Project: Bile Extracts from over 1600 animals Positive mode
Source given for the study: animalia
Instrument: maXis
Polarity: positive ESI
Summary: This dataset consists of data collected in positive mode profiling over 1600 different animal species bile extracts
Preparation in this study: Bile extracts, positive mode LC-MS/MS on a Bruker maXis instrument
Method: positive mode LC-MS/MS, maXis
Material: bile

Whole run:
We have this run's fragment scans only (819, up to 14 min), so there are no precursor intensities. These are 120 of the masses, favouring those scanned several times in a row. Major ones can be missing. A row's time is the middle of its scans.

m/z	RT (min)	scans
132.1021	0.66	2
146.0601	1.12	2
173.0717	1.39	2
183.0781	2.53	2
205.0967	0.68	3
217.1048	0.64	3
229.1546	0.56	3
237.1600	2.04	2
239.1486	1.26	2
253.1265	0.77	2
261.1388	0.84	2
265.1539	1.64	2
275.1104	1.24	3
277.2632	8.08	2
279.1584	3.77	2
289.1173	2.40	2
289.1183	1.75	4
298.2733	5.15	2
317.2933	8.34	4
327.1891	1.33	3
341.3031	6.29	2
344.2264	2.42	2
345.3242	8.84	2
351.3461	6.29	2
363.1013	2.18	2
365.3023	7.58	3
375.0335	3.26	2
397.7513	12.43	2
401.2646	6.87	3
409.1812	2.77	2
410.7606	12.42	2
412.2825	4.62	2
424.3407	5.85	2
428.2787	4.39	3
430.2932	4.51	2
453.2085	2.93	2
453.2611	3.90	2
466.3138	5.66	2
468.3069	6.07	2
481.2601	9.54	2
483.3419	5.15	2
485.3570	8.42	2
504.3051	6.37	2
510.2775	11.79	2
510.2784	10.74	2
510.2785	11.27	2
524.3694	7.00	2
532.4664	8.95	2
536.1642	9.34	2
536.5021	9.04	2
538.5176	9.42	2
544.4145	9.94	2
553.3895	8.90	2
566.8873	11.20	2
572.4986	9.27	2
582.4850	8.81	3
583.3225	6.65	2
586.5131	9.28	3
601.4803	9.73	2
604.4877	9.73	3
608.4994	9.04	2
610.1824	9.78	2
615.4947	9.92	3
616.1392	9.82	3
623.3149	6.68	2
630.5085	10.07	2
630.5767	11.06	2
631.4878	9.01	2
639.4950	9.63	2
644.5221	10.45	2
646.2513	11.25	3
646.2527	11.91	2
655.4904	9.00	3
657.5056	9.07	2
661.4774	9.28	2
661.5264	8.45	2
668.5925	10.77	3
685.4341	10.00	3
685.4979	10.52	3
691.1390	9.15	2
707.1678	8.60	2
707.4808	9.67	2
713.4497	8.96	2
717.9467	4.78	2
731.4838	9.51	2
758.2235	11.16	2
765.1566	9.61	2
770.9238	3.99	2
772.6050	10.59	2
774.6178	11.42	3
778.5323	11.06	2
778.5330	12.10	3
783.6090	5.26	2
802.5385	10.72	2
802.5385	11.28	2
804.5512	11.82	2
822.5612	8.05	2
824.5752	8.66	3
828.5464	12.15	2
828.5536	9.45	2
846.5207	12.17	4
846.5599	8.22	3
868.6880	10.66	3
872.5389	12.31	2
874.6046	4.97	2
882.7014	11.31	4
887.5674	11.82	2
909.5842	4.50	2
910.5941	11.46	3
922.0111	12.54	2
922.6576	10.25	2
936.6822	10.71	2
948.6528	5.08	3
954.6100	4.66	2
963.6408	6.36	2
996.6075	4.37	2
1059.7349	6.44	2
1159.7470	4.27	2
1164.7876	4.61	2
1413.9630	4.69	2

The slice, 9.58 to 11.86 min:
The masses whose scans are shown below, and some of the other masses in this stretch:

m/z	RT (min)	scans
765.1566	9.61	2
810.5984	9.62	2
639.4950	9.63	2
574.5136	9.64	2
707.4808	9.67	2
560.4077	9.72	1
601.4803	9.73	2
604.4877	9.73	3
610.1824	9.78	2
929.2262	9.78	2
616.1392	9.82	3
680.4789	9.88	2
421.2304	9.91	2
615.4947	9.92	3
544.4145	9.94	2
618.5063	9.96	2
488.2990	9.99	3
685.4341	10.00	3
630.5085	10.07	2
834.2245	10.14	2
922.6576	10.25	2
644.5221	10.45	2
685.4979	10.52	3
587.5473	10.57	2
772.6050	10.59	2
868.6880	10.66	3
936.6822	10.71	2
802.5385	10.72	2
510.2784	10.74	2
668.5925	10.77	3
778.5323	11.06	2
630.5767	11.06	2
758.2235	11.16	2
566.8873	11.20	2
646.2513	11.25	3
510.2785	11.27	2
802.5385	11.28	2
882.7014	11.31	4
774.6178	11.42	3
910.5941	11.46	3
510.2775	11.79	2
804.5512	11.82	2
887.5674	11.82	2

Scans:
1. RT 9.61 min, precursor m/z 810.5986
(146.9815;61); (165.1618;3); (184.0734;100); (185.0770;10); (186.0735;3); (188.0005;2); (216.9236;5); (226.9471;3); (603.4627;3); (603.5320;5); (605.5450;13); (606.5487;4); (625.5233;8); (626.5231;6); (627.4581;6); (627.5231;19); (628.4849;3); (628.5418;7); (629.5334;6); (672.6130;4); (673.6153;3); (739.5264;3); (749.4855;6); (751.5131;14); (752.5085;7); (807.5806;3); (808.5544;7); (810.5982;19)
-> Likely formula C46H84NO8P ([M+H]+, ion C46H85NO8P+). Class: Glycerophospholipids.
Fragment ions: 810.5982: C46H85NO8P+ precursor; 625.5233: C41H69O4+; 603.5320: C39H71O4+; 184.0734: C5H15NO4P+

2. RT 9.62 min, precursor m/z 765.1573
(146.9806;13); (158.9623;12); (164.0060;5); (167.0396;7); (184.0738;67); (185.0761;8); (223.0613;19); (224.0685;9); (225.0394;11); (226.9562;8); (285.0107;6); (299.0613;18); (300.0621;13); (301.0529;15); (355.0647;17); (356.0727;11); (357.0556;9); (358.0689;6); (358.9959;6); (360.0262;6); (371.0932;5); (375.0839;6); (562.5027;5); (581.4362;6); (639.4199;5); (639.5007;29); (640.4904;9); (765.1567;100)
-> Reads as siloxane background ion. This scan alone may not settle the call.

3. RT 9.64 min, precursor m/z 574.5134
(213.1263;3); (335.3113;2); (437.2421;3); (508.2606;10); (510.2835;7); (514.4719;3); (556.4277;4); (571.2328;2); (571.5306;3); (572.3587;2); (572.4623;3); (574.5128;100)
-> The ion is C35H69NNaO3+. Another ion of the same compound would help confirm this.

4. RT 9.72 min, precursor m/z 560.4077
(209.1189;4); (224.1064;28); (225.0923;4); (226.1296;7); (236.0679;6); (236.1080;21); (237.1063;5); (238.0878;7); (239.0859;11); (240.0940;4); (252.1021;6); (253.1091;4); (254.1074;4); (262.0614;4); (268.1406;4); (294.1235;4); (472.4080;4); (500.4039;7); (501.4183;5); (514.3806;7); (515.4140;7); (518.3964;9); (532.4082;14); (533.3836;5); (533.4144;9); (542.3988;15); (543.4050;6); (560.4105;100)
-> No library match. Formula candidates: C30H59NO6P+ 0.64. If right, neutral C30H58NO6P, [M+H]+. If C30H59NO6P+: assigned product ions: 542.3988 C30H57NO5P+, 532.4082 C29H59NO5P+, 518.3964 C28H57NO5P+, 294.1235 C15H21NO3P+, 225.0923 C15H13O2+. Neutral losses: H2O to 542.3988, C2H2O to 518.3964.

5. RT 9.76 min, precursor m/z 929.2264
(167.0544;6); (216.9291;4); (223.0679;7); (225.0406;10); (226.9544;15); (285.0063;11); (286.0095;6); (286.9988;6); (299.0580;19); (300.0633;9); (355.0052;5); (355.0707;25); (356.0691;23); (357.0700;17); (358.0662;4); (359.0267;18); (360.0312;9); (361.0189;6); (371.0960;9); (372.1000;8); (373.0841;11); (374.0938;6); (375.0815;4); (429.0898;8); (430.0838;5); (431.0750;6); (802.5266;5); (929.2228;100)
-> Reads as siloxane background ion.

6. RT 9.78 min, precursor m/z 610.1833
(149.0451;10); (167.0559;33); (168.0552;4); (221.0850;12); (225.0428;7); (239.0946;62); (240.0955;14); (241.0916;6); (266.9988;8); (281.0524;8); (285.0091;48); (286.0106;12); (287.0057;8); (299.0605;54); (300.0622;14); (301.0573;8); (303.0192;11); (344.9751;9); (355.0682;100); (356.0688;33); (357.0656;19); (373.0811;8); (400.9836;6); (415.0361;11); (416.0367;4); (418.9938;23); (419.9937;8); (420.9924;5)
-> Reads as siloxane background ion.

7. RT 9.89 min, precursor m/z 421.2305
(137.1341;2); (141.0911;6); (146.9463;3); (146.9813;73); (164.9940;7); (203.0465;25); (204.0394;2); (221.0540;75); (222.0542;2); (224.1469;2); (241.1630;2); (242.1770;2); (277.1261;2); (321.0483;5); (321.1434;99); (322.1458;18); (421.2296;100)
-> Likely formula C18H39O7P ([M+Na]+, ion C18H39NaO7P+). Class: Organic phosphoric acids and derivatives.
Fragment ions: 421.2296: C18H39NaO7P+ precursor; 321.1434: C12H27NaO6P+; 221.0540: C6H15NaO5P+; 146.9813: C2H5NaO4P+; 141.0911: C8H13O2+
Chance of each structure for C18H39O7P [M+Na]+: 17% Tri(butoxyethyl)phosphate, CCCCOCCOP(=O)(OCCOCCCC)OCCOCCCC; 83% other

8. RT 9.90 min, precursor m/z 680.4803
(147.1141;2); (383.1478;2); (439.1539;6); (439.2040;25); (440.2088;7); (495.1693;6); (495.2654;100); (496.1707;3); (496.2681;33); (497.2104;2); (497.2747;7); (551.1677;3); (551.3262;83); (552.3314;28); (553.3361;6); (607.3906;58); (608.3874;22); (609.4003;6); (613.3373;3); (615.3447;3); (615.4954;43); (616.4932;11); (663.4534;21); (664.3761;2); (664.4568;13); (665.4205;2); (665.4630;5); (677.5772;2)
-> Best ion formula, uncertain: C42H67NO4P+. Class: Organic phosphoric acids and derivatives.
Fragment ions: 663.4534: C42H64O4P+ loss of NH3; 609.4003: C38H58O4P+ loss of C4H9N; 608.3874: C37H55NO4P+ loss of C5H12; 607.3906: C38H56O4P+ loss of C4H11N; 551.3262: C34H48O4P+; 495.2654: C30H40O4P+; 439.2040: C26H32O4P+

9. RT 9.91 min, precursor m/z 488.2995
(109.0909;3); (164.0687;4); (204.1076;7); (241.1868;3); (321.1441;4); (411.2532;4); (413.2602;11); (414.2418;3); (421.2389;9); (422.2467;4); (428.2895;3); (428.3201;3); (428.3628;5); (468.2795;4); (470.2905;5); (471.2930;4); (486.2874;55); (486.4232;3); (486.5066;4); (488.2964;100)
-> Best ion formula, uncertain: C26H43NNaO6+.

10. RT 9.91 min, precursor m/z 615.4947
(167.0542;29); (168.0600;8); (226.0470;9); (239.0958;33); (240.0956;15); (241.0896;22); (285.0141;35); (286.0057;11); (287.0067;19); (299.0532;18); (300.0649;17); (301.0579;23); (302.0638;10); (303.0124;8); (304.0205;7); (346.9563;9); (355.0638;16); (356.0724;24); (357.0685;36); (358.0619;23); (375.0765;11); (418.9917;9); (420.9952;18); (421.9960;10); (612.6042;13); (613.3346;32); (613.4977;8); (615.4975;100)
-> Best ion formula, uncertain: C39H67O5+. This scan alone may not settle the call. Much of the strong signal is not assigned to this ion.

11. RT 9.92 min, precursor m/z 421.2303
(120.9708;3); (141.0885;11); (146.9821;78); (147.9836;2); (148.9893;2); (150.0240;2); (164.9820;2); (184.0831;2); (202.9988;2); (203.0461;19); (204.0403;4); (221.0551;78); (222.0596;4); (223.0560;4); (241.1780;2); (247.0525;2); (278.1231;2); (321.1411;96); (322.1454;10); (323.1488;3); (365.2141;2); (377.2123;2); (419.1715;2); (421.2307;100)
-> Likely formula C18H39O7P ([M+Na]+, ion C18H39NaO7P+). Class: Organic phosphoric acids and derivatives.
Fragment ions: 421.2307: C18H39NaO7P+ precursor; 321.1411: C12H27NaO6P+; 146.9821: C2H5NaO4P+; 141.0885: C6H14NaO2+
Chance of each structure for C18H39O7P [M+Na]+: 17% Tri(butoxyethyl)phosphate, CCCCOCCOP(=O)(OCCOCCCC)OCCOCCCC; 83% other

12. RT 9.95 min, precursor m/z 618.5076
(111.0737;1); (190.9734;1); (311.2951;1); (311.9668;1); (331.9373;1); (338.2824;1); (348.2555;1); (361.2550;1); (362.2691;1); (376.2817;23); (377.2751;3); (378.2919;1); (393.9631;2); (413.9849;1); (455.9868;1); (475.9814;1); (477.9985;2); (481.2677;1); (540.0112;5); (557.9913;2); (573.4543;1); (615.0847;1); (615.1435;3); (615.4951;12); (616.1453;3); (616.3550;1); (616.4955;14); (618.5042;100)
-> Best ion formula, uncertain: C38H68NO5+.

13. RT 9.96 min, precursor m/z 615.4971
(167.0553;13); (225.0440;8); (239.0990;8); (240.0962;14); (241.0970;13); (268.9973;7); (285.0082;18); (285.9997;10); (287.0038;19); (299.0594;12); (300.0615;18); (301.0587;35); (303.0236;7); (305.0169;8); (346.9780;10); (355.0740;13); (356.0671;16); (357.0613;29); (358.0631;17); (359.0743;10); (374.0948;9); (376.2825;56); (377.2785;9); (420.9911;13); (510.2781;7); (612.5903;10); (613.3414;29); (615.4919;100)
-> Best ion formula, uncertain: C37H68NaO5+. This scan alone may not settle the call. Much of the strong signal is not assigned to this ion.

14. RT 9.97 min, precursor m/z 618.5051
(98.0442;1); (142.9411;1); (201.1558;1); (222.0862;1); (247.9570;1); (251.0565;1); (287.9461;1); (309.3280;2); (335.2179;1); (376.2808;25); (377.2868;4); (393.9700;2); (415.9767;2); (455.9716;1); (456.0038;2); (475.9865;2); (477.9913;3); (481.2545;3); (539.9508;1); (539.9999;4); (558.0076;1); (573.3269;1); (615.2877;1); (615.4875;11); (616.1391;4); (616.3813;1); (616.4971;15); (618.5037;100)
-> Best ion formula, uncertain: C38H68NO5+.

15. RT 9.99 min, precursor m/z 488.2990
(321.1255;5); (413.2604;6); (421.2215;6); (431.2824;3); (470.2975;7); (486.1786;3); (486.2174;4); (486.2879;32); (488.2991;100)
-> The ion is C26H43NNaO6+. This scan alone may not settle the call.

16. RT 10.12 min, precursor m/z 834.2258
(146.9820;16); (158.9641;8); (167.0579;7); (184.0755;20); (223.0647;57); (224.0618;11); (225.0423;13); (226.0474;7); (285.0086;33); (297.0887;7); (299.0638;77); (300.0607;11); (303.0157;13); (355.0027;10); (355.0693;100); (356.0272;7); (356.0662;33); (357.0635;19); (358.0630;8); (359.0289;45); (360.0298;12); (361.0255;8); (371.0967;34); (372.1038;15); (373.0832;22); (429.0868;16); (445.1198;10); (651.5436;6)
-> Reads as siloxane background ion.

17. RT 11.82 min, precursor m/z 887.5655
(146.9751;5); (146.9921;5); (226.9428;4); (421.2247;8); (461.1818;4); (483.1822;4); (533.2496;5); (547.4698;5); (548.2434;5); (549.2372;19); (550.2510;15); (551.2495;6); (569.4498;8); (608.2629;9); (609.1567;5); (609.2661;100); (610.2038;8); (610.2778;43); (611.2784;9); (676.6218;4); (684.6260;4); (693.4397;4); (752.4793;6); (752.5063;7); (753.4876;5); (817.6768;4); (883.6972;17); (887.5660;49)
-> Best ion formula, uncertain: C55H75N4O6+. Class: Tetrapyrroles and derivatives.
Fragment ions: 887.5660: C55H75N4O6+ precursor; 609.2661: C35H37N4O6+; 551.2495: C34H35N2O5+; 549.2372: C34H33N2O5+; 548.2434: C35H34NO5+; 533.2496: C33H33N4O3+; 146.9921: C4H3O6+
Chance of each structure for C55H74N4O6 [M+H]+: 15% Bacteriochlorophyll B, CC=C1c2cc3[nH]c4c(c3C)C(=O)C(C(=O)OC)c4c3nc(cc4[nH]c(cc(n2)C1C)c(C(C)=O)c4C)C(C)C3CCC(=O)OCC=C(C)CCCC(C)CCCC(C)CCCC(C)C; 5% C=Cc1c(C)c2cc3nc(c4c5[nH]c(cc6nc(cc1[nH]2)C(CO)=C6CC)c(C)c5C(O)=C4C(=O)OC)C(CCC(=O)OCC=C(C)CCCC(C)CCCC(C)CCCC(C)C)C3C; 80% other

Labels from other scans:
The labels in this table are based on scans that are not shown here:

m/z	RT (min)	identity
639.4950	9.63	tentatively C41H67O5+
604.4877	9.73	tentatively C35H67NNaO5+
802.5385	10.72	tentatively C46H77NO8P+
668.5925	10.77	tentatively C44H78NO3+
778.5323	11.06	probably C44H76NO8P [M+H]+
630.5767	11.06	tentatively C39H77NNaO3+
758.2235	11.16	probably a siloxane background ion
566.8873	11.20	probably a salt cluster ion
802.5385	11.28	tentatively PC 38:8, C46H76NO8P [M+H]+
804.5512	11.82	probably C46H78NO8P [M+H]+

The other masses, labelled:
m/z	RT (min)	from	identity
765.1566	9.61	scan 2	probably a siloxane background ion
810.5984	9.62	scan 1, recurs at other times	probably C46H84NO8P [M+H]+ (perhaps background, or a peak's tail)
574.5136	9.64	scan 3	probably C35H69NNaO3+
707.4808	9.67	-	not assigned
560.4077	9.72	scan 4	not assigned
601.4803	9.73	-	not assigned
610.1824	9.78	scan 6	probably a siloxane background ion
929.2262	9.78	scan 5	probably a siloxane background ion
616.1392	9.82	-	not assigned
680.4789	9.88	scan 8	tentatively C42H67NO4P+
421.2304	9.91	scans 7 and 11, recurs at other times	probably C18H39O7P [M+Na]+ (perhaps background, or a peak's tail)
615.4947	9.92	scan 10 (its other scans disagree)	tentatively C39H67O5+ (the spectrum may be mixed)
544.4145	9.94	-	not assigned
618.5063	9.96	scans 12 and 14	tentatively C38H68NO5+
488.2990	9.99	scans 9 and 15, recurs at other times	tentatively C26H43NNaO6+ (perhaps background, or a peak's tail)
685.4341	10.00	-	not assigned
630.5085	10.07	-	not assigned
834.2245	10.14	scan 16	probably a siloxane background ion
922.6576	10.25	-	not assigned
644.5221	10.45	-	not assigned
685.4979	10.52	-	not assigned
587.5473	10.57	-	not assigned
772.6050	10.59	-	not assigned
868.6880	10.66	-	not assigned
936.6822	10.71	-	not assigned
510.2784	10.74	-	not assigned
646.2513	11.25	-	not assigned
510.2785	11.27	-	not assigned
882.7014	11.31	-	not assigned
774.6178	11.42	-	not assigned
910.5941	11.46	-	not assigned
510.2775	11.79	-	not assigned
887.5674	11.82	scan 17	tentatively C55H75N4O6+